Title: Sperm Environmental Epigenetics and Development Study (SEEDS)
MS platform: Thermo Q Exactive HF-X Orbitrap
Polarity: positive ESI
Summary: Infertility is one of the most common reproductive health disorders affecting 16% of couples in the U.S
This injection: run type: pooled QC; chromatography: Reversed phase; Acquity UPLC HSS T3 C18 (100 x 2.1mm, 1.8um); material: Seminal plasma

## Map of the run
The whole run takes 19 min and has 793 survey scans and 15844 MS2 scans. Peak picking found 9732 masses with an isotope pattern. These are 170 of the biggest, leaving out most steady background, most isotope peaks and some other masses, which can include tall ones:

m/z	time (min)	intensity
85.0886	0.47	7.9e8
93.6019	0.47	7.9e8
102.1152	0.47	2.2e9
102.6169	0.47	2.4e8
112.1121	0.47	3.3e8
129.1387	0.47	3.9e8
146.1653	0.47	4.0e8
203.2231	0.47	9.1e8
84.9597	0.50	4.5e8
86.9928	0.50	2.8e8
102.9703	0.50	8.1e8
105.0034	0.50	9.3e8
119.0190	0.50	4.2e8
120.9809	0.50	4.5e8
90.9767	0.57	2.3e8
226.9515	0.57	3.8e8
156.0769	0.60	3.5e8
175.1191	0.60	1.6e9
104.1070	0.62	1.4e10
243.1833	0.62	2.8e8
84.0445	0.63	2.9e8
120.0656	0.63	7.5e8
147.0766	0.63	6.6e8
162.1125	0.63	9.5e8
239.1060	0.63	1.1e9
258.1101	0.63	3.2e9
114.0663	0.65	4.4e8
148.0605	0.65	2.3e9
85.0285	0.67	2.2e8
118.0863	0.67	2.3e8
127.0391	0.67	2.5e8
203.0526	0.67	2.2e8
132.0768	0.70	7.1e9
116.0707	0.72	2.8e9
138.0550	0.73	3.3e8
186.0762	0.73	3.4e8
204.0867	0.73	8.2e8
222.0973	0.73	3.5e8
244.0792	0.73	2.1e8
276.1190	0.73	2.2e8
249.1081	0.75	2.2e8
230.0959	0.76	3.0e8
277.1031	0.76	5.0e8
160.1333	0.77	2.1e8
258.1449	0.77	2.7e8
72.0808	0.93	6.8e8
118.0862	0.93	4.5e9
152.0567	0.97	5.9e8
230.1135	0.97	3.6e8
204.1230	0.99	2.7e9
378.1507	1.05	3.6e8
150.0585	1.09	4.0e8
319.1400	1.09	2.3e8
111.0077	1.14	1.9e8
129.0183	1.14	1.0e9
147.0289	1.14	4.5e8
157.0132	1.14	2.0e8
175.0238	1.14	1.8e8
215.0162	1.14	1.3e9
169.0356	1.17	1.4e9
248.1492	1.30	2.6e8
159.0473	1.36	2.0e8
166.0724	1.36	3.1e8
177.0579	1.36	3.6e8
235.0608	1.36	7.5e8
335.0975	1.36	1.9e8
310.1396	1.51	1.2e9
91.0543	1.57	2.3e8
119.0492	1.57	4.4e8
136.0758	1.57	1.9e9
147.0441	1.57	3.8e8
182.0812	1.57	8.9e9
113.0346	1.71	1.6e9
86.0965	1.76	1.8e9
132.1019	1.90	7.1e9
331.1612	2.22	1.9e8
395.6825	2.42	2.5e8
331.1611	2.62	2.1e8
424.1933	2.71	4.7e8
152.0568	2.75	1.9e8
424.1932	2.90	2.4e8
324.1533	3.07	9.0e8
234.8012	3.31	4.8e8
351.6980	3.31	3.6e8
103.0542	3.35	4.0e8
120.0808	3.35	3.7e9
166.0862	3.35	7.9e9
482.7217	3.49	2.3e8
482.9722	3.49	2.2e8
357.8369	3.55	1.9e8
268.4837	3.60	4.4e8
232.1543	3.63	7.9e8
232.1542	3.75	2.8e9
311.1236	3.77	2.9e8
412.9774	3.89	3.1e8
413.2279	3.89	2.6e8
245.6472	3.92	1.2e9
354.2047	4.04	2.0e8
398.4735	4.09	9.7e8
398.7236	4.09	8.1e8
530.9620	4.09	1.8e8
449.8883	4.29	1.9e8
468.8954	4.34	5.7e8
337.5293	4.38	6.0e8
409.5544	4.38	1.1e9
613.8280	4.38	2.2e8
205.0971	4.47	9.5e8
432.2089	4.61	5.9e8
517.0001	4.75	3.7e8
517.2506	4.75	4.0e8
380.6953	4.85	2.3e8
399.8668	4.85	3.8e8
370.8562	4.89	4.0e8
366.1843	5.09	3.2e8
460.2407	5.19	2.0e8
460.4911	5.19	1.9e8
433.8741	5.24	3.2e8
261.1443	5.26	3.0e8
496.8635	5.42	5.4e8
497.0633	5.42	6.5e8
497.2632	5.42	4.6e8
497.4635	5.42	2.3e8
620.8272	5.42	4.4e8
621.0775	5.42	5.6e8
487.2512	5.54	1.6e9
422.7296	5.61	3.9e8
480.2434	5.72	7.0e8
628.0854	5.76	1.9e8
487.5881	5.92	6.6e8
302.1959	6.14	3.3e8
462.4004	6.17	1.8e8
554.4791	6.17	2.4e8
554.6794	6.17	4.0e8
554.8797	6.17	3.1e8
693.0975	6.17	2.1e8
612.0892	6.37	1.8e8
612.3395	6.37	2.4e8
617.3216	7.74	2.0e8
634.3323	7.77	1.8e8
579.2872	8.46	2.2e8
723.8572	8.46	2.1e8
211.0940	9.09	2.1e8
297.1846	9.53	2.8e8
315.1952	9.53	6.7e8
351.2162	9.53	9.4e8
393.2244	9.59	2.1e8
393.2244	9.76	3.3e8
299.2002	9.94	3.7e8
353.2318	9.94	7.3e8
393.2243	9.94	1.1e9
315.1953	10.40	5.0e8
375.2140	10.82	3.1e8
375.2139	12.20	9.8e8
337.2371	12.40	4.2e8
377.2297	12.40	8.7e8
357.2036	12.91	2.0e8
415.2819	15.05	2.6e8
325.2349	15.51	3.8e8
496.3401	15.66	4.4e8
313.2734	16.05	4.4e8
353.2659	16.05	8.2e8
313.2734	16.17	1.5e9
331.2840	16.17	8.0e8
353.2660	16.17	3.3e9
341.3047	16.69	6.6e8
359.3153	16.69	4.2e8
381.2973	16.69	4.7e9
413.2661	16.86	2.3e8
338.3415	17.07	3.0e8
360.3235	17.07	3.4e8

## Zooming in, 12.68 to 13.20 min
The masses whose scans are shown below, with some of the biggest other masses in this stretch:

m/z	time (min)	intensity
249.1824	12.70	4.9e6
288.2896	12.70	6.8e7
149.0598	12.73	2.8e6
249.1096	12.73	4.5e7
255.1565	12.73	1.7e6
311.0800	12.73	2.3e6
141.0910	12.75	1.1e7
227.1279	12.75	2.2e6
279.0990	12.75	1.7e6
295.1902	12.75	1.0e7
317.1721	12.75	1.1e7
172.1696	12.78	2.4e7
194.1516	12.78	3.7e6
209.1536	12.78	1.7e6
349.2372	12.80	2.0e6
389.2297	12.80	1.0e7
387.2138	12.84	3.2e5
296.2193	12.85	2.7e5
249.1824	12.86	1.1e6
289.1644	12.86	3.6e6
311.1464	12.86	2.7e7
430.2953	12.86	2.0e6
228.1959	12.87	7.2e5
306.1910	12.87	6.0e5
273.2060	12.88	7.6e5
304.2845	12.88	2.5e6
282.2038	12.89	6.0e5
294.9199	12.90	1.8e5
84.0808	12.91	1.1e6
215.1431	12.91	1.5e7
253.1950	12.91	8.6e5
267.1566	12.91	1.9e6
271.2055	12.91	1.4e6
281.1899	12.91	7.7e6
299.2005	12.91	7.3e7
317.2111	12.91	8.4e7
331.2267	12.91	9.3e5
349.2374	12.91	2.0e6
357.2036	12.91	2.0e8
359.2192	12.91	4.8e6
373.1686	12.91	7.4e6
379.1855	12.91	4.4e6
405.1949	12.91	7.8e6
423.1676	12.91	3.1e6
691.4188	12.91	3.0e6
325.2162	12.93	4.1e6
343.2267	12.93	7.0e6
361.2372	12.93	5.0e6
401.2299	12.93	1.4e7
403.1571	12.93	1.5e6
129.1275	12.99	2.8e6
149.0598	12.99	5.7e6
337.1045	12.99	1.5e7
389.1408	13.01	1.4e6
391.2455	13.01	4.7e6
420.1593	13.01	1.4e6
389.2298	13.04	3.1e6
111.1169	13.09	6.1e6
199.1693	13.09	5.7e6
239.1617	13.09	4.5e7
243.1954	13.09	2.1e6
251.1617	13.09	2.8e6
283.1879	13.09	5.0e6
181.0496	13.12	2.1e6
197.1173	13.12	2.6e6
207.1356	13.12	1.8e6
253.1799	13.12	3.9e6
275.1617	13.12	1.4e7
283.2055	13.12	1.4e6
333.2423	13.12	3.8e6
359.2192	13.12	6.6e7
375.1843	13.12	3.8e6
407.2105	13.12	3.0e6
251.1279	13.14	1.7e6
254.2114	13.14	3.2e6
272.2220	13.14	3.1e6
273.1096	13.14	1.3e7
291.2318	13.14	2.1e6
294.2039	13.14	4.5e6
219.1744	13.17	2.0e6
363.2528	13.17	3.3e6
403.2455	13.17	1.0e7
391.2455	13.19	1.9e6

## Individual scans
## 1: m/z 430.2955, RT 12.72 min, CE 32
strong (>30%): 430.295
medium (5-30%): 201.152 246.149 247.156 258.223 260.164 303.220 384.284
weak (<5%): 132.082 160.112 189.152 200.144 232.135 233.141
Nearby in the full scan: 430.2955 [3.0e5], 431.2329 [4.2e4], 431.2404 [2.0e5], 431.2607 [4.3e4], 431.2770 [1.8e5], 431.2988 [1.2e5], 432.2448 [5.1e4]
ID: The ion is C26H40NO4+. Confidence 0.95.
Annotated peaks: 132.082 C9H10N+; 160.112 C11H14N+; 189.152 C13H19N+•; 200.144 C14H18N+; 201.152 C14H19N+•; 233.141 C14H19NO2+•; 246.149 C15H20NO2+; 247.156 C15H21NO2+•; 303.220 C19H29NO2+•; 430.295 C26H40NO4+ precursor

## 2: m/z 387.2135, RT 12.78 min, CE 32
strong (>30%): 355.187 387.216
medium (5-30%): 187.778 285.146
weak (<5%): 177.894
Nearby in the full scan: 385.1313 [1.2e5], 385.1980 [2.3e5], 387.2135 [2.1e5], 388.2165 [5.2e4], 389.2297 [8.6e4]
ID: The ion is C21H32NaO5+. A better scan would help confirm this.

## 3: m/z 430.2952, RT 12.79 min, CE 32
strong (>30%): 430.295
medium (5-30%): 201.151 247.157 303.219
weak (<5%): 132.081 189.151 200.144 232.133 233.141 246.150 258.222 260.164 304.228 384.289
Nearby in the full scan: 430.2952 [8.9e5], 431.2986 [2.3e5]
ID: The ion is C26H40NO4+. Confidence 0.95.
Annotated peaks: 132.081 C9H10N+; 189.151 C13H19N+•; 200.144 C14H18N+; 201.151 C14H19N+•; 232.133 C14H18NO2+; 246.150 C15H20NO2+; 247.157 C15H21NO2+•; 258.222 C18H28N+; 260.164 C16H22NO2+; 303.219 C19H29NO2+•; 304.228 C19H30NO2+; 384.289 C25H38NO2+; 430.295 C26H40NO4+ precursor

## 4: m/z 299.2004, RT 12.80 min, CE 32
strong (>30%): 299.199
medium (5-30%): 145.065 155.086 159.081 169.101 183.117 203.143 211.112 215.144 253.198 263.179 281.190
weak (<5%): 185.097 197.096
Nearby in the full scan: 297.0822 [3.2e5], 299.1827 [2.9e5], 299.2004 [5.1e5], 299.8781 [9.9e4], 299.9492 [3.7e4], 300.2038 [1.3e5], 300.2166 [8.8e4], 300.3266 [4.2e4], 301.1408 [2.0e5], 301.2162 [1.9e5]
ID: The ion is C20H27O2+. May be an in-source fragment. Confidence 1.00.
Annotated peaks: 145.065 C10H9O+; 155.086 C12H11+; 159.081 C11H11O+; 169.101 C13H13+; 183.117 C14H15+; 185.097 C13H13O+; 197.096 C14H13O+; 203.143 C14H19O+; 211.112 C15H15O+; 215.144 C15H19O+; 263.179 C20H23+; 281.190 C20H25O+; 299.199 C20H27O2+ precursor

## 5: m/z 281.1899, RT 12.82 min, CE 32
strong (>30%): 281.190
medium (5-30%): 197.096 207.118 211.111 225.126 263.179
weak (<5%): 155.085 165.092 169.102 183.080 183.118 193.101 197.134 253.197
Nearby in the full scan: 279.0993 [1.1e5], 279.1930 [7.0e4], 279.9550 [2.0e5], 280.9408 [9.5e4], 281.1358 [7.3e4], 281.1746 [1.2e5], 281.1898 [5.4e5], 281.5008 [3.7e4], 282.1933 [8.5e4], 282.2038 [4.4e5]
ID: The ion is C20H25O+. May be an in-source fragment. Confidence 0.97.
Annotated peaks: 155.085 C12H11+; 169.102 C13H13+; 183.080 C13H11O+; 183.118 C14H15+; 193.101 C15H13+; 197.096 C14H13O+; 207.118 C16H15+; 211.111 C15H15O+; 263.179 C20H23+; 281.190 C20H25O+ precursor

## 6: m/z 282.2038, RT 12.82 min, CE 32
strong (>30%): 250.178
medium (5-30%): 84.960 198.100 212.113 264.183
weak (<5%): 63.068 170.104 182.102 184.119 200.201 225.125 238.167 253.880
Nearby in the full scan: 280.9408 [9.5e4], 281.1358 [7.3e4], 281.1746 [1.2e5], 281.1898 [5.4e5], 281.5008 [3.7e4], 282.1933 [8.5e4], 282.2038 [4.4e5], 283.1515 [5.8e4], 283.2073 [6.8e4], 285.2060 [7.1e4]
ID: Losses from the precursor: CH4O to 250.178. No confident formula. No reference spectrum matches.

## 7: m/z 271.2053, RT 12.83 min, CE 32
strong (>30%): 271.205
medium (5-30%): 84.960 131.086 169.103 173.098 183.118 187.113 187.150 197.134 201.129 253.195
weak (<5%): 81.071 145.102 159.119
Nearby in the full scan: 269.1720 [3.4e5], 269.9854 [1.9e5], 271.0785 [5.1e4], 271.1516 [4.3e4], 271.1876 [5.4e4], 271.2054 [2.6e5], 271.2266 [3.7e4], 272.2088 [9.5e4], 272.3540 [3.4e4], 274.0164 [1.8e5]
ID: The ion is C19H27O+. A better scan would help confirm this.

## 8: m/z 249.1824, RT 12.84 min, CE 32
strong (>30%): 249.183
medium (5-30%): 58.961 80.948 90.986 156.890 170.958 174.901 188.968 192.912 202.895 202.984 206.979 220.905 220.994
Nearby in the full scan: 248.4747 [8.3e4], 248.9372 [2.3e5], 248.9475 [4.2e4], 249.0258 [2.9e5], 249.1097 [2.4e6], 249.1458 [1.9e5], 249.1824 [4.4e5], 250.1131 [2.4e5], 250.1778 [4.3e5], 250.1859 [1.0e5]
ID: Reads as inorganic or metal-containing ion. Confidence 0.80. The spectrum may be mixed.

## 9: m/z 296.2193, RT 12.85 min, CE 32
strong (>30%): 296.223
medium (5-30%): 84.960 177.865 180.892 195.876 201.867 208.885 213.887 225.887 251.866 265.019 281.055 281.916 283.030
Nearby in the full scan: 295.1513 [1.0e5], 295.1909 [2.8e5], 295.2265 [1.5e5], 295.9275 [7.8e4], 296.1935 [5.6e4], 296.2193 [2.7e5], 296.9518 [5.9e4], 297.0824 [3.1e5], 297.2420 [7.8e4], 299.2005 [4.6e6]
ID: Reads as inorganic or metal-containing ion. Confidence 0.80.

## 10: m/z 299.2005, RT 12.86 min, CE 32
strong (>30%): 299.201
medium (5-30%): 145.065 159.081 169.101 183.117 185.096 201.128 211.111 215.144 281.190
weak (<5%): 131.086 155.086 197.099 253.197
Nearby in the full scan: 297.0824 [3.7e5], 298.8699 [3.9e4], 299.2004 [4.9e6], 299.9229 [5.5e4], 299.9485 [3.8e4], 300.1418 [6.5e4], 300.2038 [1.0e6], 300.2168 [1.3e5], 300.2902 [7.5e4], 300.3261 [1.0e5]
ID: The ion is C20H27O2+. May be an in-source fragment. Confidence 1.00.
Annotated peaks: 131.086 C10H11+; 145.065 C10H9O+; 155.086 C12H11+; 159.081 C11H11O+; 169.101 C13H13+; 183.117 C14H15+; 185.096 C13H13O+; 201.128 C14H17O+; 211.111 C15H15O+; 215.144 C15H19O+; 281.190 C20H25O+; 299.201 C20H27O2+ precursor

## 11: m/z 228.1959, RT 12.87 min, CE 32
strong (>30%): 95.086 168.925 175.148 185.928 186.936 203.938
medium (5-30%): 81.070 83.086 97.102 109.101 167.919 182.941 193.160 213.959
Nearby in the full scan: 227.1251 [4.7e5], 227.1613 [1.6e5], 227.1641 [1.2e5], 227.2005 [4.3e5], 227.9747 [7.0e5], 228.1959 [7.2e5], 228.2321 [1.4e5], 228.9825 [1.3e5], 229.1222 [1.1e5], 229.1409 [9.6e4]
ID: Ion formula probably C13H26NO2+. Much of the strong signal is not assigned to this ion. The spectrum may be mixed.

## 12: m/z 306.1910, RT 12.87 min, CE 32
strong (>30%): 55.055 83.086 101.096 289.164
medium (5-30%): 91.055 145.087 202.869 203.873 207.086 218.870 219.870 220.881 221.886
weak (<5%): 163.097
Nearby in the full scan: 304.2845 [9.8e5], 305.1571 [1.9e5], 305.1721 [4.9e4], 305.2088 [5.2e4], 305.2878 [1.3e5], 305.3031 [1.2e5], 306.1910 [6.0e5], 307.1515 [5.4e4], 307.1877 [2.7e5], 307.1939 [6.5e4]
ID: Likely formula C14H24O6 ([M+NH4]+, ion C14H28NO6+). Confidence 0.99.
Candidates for C14H24O6 [M+NH4]+, with the chance of each: 1,3,10,12-tetraoxacyclooctadecane-2,11-dione, O=C1OCCCCCCOC(=O)OCCCCCCO1 (0.49); 6,14-dimethyl-1,3,9,11-tetraoxacyclohexadecane-2,10-dione, CC1CCOC(=O)OCCC(C)CCOC(=O)OCC1 (0.07); none of these (0.44)
Annotated peaks: 55.055 C4H7+; 83.086 C6H11+; 91.055 C7H7+; 101.096 C6H13O+; 145.087 C7H13O3+; 163.097 C7H15O4+; 207.086 C8H15O6+; 289.164 C14H25O6+

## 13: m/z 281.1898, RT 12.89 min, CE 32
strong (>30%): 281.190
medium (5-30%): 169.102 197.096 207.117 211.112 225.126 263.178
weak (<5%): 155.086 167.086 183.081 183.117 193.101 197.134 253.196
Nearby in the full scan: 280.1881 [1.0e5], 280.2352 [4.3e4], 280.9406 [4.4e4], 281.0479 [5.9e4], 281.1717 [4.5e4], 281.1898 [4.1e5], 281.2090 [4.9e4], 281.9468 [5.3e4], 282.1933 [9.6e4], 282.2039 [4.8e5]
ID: The ion is C20H25O+. May be an in-source fragment. Confidence 0.97.
Annotated peaks: 155.086 C12H11+; 167.086 C13H11+; 169.102 C13H13+; 183.081 C13H11O+; 183.117 C14H15+; 193.101 C15H13+; 197.096 C14H13O+; 207.117 C16H15+; 211.112 C15H15O+; 281.190 C20H25O+ precursor

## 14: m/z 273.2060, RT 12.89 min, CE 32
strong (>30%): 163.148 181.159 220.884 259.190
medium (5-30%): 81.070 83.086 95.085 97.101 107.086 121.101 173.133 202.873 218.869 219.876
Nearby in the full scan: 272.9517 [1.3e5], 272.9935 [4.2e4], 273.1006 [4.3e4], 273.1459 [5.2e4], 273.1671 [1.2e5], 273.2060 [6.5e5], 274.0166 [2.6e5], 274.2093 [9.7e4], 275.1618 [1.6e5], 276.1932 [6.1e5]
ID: Likely formula C15H28O4 ([M+H]+, ion C15H29O4+). Confidence 0.96.
Candidates for C15H28O4 [M+H]+, with the chance of each: Dimethyl brassylate, COC(=O)CCCCCCCCCCCC(=O)OC (0.19); 13-ethoxy-13-oxotridecanoic acid, CCOC(=O)CCCCCCCCCCCC(=O)O (0.05); 14-methoxy-14-oxotetradecanoic acid, COC(=O)CCCCCCCCCCCCC(=O)O (0.03); none of these (0.73)
Annotated peaks: 81.070 C6H9+; 83.086 C6H11+; 95.085 C7H11+; 97.101 C7H13+; 107.086 C8H11+; 121.101 C9H13+; 163.148 C12H19+; 173.133 C13H17+; 181.159 C12H21O+; 259.190 C14H27O4+

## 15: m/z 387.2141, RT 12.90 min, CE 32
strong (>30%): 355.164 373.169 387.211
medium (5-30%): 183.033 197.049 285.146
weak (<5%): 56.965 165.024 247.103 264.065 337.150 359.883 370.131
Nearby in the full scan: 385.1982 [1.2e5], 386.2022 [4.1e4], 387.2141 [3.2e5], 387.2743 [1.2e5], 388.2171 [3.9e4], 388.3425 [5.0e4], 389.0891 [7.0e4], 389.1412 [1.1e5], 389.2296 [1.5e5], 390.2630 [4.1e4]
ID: Ion formula probably C21H32NaO5+. A better scan would help confirm this. Much of the strong signal is not assigned to this ion.

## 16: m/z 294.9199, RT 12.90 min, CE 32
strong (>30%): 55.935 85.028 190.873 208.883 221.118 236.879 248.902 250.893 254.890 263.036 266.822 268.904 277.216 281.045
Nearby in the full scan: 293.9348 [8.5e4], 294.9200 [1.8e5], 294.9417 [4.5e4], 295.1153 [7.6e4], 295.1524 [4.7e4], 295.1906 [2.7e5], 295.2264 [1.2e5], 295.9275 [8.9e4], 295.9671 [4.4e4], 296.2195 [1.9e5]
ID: Reads as inorganic or metal-containing ion. A better scan would help confirm this. Confidence 0.78. The spectrum may be mixed.

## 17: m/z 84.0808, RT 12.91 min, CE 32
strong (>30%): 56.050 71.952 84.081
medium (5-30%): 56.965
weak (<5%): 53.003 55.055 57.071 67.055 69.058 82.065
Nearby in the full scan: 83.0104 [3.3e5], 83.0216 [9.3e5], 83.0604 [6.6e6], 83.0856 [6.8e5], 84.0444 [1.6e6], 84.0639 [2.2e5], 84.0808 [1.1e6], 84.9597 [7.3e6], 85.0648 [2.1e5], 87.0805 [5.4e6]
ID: The ion is C5H10N+. A better scan would help confirm this. The spectrum may be mixed.

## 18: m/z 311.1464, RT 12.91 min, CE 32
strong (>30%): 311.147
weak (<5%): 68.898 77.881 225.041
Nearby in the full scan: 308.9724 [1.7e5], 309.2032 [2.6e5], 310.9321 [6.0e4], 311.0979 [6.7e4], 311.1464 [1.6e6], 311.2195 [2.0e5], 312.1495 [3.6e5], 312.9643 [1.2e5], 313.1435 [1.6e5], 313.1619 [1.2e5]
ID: Ion formula probably C14H24NaO6+. A better scan would help confirm this.

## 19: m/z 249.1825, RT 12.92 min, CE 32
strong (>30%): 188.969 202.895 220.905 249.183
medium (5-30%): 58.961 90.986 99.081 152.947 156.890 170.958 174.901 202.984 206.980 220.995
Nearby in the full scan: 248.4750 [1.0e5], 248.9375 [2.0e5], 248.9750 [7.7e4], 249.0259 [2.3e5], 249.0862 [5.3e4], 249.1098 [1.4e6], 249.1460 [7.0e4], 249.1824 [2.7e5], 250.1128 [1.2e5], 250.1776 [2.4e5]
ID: Reads as inorganic or metal-containing ion. Confidence 0.80. The spectrum may be mixed.

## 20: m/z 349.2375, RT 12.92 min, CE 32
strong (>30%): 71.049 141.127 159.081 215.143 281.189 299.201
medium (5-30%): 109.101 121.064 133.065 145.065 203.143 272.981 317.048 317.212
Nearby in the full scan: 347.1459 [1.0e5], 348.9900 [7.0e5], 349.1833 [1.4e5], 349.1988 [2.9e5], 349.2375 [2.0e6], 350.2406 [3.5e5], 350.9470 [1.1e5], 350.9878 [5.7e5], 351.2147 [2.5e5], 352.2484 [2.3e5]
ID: Likely formula C21H32O4 ([M+H]+, ion C21H33O4+). Confidence 0.72.
Annotated peaks: 71.049 C4H7O+; 109.101 C8H13+; 121.064 C8H9O+; 133.065 C9H9O+; 141.127 C9H17O+; 145.065 C10H9O+; 159.081 C11H11O+; 203.143 C14H19O+; 215.143 C15H19O+; 299.201 C20H27O2+; 317.212 C20H29O3+

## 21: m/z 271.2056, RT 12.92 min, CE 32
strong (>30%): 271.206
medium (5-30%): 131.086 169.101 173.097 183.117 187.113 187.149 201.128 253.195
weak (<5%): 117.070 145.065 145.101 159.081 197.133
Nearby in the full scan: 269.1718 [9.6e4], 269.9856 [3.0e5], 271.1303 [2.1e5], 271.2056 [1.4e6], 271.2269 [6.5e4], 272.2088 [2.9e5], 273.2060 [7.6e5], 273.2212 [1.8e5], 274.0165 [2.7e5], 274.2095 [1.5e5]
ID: The ion is C19H27O+. May be an in-source fragment. Confidence 1.00.
Annotated peaks: 117.070 C9H9+; 131.086 C10H11+; 145.065 C10H9O+; 145.101 C11H13+; 159.081 C11H11O+; 169.101 C13H13+; 173.097 C12H13O+; 183.117 C14H15+; 187.113 C13H15O+; 197.133 C15H17+; 201.128 C14H17O+; 253.195 C19H25+; 271.206 C19H27O+ precursor

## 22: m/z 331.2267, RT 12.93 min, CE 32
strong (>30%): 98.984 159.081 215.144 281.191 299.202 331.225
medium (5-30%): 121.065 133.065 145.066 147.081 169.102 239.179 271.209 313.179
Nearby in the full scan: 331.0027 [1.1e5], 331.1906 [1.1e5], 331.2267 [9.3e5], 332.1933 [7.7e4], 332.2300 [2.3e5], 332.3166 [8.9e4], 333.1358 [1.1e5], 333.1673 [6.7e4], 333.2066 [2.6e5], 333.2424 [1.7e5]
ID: Elutes with scan 20, and the two masses fit one molecule, C21H32O4, as [M+H]+ there and [M+H-H2O]+ here. The ion is then C21H31O3+.
Annotated peaks: 121.065 C8H9O+; 133.065 C9H9O+; 145.066 C10H9O+; 147.081 C10H11O+; 159.081 C11H11O+; 169.102 C13H13+; 215.144 C15H19O+; 239.179 C18H23+; 281.191 C20H25O+; 331.225 C21H31O3+ precursor

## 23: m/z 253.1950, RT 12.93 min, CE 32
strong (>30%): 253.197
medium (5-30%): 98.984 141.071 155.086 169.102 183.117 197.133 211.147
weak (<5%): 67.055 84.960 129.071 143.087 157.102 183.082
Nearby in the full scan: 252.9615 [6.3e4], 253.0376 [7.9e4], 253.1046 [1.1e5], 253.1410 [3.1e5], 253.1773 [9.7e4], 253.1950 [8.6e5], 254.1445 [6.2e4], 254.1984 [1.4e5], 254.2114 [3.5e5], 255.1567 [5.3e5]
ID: Appears at about the same time as scan 21, whose fragments include this mass, so it may be a piece broken off in the ion source. From this scan alone: The ion is C19H25+. Confidence 0.99.
Annotated peaks: 67.055 C5H7+; 129.071 C10H9+; 141.071 C11H9+; 155.086 C12H11+; 157.102 C12H13+; 169.102 C13H13+; 183.117 C14H15+; 197.133 C15H17+; 253.197 C19H25+ precursor

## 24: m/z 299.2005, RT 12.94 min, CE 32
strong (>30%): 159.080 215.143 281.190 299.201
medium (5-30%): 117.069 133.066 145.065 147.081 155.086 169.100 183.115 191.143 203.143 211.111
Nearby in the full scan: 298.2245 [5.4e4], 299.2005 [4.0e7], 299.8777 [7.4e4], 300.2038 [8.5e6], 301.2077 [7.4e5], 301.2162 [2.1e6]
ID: The ion is C20H27O2+. May be an in-source fragment. Confidence 1.00.
Annotated peaks: 117.069 C9H9+; 133.066 C9H9O+; 145.065 C10H9O+; 147.081 C10H11O+; 155.086 C12H11+; 159.080 C11H11O+; 191.143 C13H19O+; 203.143 C14H19O+; 211.111 C15H15O+; 215.143 C15H19O+; 281.190 C20H25O+; 299.201 C20H27O2+ precursor

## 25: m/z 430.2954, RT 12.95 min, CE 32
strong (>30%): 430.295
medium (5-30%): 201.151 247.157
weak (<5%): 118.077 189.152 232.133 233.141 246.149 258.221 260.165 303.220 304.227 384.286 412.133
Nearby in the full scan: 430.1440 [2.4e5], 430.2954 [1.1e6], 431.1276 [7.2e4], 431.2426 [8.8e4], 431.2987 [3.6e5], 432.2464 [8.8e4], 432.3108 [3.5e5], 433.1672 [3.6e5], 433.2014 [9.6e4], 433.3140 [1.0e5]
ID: The ion is C26H40NO4+. Confidence 0.95.
Annotated peaks: 201.151 C14H19N+•; 232.133 C14H18NO2+; 246.149 C15H20NO2+; 247.157 C15H21NO2+•; 258.221 C18H28N+; 260.165 C16H22NO2+; 303.220 C19H29NO2+•; 304.227 C19H30NO2+; 430.295 C26H40NO4+ precursor

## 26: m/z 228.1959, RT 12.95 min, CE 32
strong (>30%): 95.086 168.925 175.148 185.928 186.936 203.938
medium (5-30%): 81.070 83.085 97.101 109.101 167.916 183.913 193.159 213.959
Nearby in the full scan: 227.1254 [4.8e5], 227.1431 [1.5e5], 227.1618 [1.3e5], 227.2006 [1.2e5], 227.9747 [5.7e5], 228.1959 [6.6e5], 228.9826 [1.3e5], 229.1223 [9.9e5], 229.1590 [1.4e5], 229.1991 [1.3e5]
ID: The ion is C13H26NO2+. Another ion of the same compound would help confirm this. Much of the strong signal is not assigned to this ion. The spectrum may be mixed.

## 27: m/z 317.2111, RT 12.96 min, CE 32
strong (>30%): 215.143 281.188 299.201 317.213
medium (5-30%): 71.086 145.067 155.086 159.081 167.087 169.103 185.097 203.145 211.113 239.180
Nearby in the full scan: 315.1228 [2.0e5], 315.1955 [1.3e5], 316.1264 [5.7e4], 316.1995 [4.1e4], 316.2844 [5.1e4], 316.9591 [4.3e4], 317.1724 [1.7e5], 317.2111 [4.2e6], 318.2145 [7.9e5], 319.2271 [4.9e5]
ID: The ion is C20H29O3+. May be an in-source fragment. Confidence 1.00.
Annotated peaks: 71.086 C5H11+; 155.086 C12H11+; 159.081 C11H11O+; 167.087 C13H11+; 185.097 C13H13O+; 215.143 C15H19O+; 239.180 C18H23+; 299.201 C20H27O2+; 317.213 C20H29O3+ precursor

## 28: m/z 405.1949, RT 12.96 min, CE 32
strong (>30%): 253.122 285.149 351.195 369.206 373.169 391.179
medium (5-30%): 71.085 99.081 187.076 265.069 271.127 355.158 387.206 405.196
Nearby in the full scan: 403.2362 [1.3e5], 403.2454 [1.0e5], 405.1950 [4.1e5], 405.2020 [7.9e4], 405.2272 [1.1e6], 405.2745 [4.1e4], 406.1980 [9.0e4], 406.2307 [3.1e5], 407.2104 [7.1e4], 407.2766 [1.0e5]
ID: Probably not a sample metabolite as such: calcium adduct ion, CaC18H36NO4Cl+. Confidence 0.57. The spectrum may be mixed.

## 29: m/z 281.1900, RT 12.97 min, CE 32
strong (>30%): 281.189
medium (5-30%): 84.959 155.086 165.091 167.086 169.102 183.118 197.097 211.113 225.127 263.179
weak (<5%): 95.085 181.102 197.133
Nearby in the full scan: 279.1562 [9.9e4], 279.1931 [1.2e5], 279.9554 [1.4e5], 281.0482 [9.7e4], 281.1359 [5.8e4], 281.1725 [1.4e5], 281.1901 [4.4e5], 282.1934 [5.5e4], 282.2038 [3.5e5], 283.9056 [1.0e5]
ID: The ion is C20H25O+. May be an in-source fragment. Confidence 0.99.
Annotated peaks: 95.085 C7H11+; 155.086 C12H11+; 167.086 C13H11+; 169.102 C13H13+; 183.118 C14H15+; 197.097 C14H13O+; 197.133 C15H17+; 225.127 C16H17O+; 263.179 C20H23+; 281.189 C20H25O+ precursor

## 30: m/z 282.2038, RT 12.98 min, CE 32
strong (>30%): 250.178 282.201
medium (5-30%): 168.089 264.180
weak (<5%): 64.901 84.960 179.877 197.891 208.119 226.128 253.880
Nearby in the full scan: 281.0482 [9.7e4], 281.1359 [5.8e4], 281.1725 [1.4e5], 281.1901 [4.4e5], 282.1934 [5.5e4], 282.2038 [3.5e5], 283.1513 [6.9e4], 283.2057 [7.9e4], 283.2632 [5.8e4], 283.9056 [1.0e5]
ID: Losses from the precursor: CH4O to 250.178. No confident formula. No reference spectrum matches.

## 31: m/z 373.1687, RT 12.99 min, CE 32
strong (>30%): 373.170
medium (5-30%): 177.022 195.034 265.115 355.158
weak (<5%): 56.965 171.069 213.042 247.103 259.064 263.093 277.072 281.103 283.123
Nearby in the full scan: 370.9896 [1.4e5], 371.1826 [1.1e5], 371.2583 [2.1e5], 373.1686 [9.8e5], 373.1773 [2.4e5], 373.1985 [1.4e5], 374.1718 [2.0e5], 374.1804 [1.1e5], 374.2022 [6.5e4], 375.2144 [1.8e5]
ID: Probably not a sample metabolite as such: calcium adduct ion, CaC17H32NO3Cl+. Confidence 0.55.

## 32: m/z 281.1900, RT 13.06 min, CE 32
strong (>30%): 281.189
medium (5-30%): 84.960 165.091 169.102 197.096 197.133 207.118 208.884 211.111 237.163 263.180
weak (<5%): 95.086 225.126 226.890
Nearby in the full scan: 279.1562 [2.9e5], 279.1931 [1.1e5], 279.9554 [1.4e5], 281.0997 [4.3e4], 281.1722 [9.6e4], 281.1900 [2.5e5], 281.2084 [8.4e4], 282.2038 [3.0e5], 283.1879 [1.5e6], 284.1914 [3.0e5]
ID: Ion formula probably C20H25O+. A better scan would help confirm this. Confidence 0.81.
Annotated peaks: 95.086 C7H11+; 169.102 C13H13+; 197.096 C14H13O+; 197.133 C15H17+; 207.118 C16H15+; 237.163 C18H21+; 263.180 C20H23+; 281.189 C20H25O+ precursor

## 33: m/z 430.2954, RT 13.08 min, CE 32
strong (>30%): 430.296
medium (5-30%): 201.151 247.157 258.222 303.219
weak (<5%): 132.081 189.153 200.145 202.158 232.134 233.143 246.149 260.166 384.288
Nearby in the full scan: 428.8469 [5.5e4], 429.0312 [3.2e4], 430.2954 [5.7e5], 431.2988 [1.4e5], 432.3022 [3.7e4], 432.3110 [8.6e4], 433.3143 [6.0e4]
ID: The ion is C26H40NO4+. Confidence 0.95.
Annotated peaks: 132.081 C9H10N+; 201.151 C14H19N+•; 232.134 C14H18NO2+; 246.149 C15H20NO2+; 247.157 C15H21NO2+•; 258.222 C18H28N+; 260.166 C16H22NO2+; 303.219 C19H29NO2+•; 430.296 C26H40NO4+ precursor

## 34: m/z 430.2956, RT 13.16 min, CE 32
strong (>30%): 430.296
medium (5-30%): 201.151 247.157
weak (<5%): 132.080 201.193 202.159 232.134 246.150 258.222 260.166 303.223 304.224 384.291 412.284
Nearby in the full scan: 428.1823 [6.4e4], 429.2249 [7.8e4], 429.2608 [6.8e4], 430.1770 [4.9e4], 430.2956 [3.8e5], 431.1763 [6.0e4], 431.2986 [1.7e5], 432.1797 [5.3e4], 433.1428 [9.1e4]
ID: The ion is C26H40NO4+. Confidence 0.95.
Annotated peaks: 201.151 C14H19N+•; 202.159 C14H20N+; 232.134 C14H18NO2+; 246.150 C15H20NO2+; 247.157 C15H21NO2+•; 258.222 C18H28N+; 384.291 C25H38NO2+; 412.284 C26H38NO3+; 430.296 C26H40NO4+ precursor

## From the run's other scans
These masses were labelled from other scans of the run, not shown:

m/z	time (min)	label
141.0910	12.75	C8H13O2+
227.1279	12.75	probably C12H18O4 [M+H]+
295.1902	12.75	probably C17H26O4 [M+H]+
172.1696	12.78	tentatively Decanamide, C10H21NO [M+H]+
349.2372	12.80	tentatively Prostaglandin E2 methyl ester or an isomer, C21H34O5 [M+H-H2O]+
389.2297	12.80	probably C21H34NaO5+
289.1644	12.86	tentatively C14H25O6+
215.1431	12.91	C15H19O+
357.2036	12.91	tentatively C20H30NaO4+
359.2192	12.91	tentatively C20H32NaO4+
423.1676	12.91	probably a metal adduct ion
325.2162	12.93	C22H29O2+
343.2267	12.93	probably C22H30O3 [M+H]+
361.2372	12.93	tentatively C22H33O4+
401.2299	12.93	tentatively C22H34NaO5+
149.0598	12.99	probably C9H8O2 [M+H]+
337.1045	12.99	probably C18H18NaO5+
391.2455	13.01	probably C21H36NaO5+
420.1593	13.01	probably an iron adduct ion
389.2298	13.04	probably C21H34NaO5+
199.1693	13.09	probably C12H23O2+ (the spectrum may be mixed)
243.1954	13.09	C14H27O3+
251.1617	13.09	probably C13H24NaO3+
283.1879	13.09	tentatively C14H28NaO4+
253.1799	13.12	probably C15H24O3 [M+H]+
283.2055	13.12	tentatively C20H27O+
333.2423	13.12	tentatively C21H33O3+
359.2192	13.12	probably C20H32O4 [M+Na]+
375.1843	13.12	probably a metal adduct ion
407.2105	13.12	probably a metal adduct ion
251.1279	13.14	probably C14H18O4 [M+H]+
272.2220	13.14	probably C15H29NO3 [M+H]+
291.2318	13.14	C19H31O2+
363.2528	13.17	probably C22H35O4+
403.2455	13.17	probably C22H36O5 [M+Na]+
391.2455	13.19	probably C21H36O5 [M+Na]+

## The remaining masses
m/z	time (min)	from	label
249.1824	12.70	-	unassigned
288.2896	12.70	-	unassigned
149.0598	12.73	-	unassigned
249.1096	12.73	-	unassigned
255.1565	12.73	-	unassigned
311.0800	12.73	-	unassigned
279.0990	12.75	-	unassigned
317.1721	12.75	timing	probably [M+Na]+ of the molecule that gives 295.1902 (C17H26O4)
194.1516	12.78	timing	probably [M+Na]+ of the molecule that gives 172.1696 (tentatively Decanamide)
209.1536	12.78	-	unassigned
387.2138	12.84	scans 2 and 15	probably C21H32NaO5+
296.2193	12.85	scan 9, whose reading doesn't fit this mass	unassigned
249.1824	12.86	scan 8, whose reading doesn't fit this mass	unassigned
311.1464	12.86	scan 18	tentatively C14H24NaO6+
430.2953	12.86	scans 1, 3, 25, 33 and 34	C26H40NO4+
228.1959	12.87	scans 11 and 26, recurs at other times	tentatively C13H26NO2+ (the spectrum may be mixed) (perhaps background, or a peak's tail)
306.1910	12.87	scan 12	probably C14H24O6 [M+NH4]+
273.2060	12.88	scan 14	probably C15H28O4 [M+H]+
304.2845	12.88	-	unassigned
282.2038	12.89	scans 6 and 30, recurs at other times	unassigned (perhaps background, or a peak's tail)
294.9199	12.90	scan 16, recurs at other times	probably an inorganic or metal-containing ion (perhaps background, or a peak's tail)
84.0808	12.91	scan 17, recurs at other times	probably C5H10N+ (the spectrum may be mixed) (perhaps background, or a peak's tail)
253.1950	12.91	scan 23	C19H25+
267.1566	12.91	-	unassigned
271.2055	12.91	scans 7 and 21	probably C19H27O+
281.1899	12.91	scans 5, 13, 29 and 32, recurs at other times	C20H25O+ (perhaps background, or a peak's tail)
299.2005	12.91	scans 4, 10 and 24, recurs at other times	C20H27O2+ (perhaps background, or a peak's tail)
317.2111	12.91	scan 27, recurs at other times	C20H29O3+ (perhaps background, or a peak's tail)
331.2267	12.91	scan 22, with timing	probably [M+H-H2O]+ of the molecule that gives 349.2374 (C21H32O4)
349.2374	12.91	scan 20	probably C21H32O4 [M+H]+
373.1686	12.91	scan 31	probably a calcium adduct ion
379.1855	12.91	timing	probably [M+2Na-H]+ of the molecule that gives 357.2036 (tentatively C20H30O4)
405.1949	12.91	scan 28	probably a calcium adduct ion
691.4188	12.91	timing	probably [2M+Na]+ of the molecule that gives 357.2036 (tentatively C20H30O4)
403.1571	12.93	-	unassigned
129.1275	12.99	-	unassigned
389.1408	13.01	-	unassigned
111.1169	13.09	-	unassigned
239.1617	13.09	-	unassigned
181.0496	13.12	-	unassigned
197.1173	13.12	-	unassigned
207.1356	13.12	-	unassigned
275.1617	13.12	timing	probably [M+Na]+ of the molecule that gives 253.1799 (C15H24O3)
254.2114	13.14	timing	probably [M+H-H2O]+ of the molecule that gives 272.2220 (C15H29NO3)
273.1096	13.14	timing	probably [M+Na]+ of the molecule that gives 251.1279 (C14H18O4)
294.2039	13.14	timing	probably [M+Na]+ of the molecule that gives 272.2220 (C15H29NO3)
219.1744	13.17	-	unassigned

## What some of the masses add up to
- At 12.75 min, 2 masses probably come from one molecule, C17H26O4: 295.1902 [M+H]+ and 317.1721 [M+Na]+.
- At 12.78 min, 2 masses probably come from one molecule, tentatively Decanamide (C10H21NO): 172.1696 [M+H]+ and 194.1516 [M+Na]+.
- At 12.91 min, 2 masses probably come from one molecule, C21H32O4: 349.2374 [M+H]+ and 331.2267 [M+H-H2O]+.
- At 12.91 min, 3 masses probably come from one molecule, C20H30O4: 357.2036 [M+Na]+, 379.1855 [M+2Na-H]+ and 691.4188 [2M+Na]+.
- At 13.12 min, 2 masses probably come from one molecule, C15H24O3: 253.1799 [M+H]+ and 275.1617 [M+Na]+.
- At 13.14 min, 3 masses probably come from one molecule, C15H29NO3: 272.2220 [M+H]+, 294.2039 [M+Na]+ and 254.2114 [M+H-H2O]+.
- At 13.14 min, 2 masses probably come from one molecule, C14H18O4: 251.1279 [M+H]+ and 273.1096 [M+Na]+.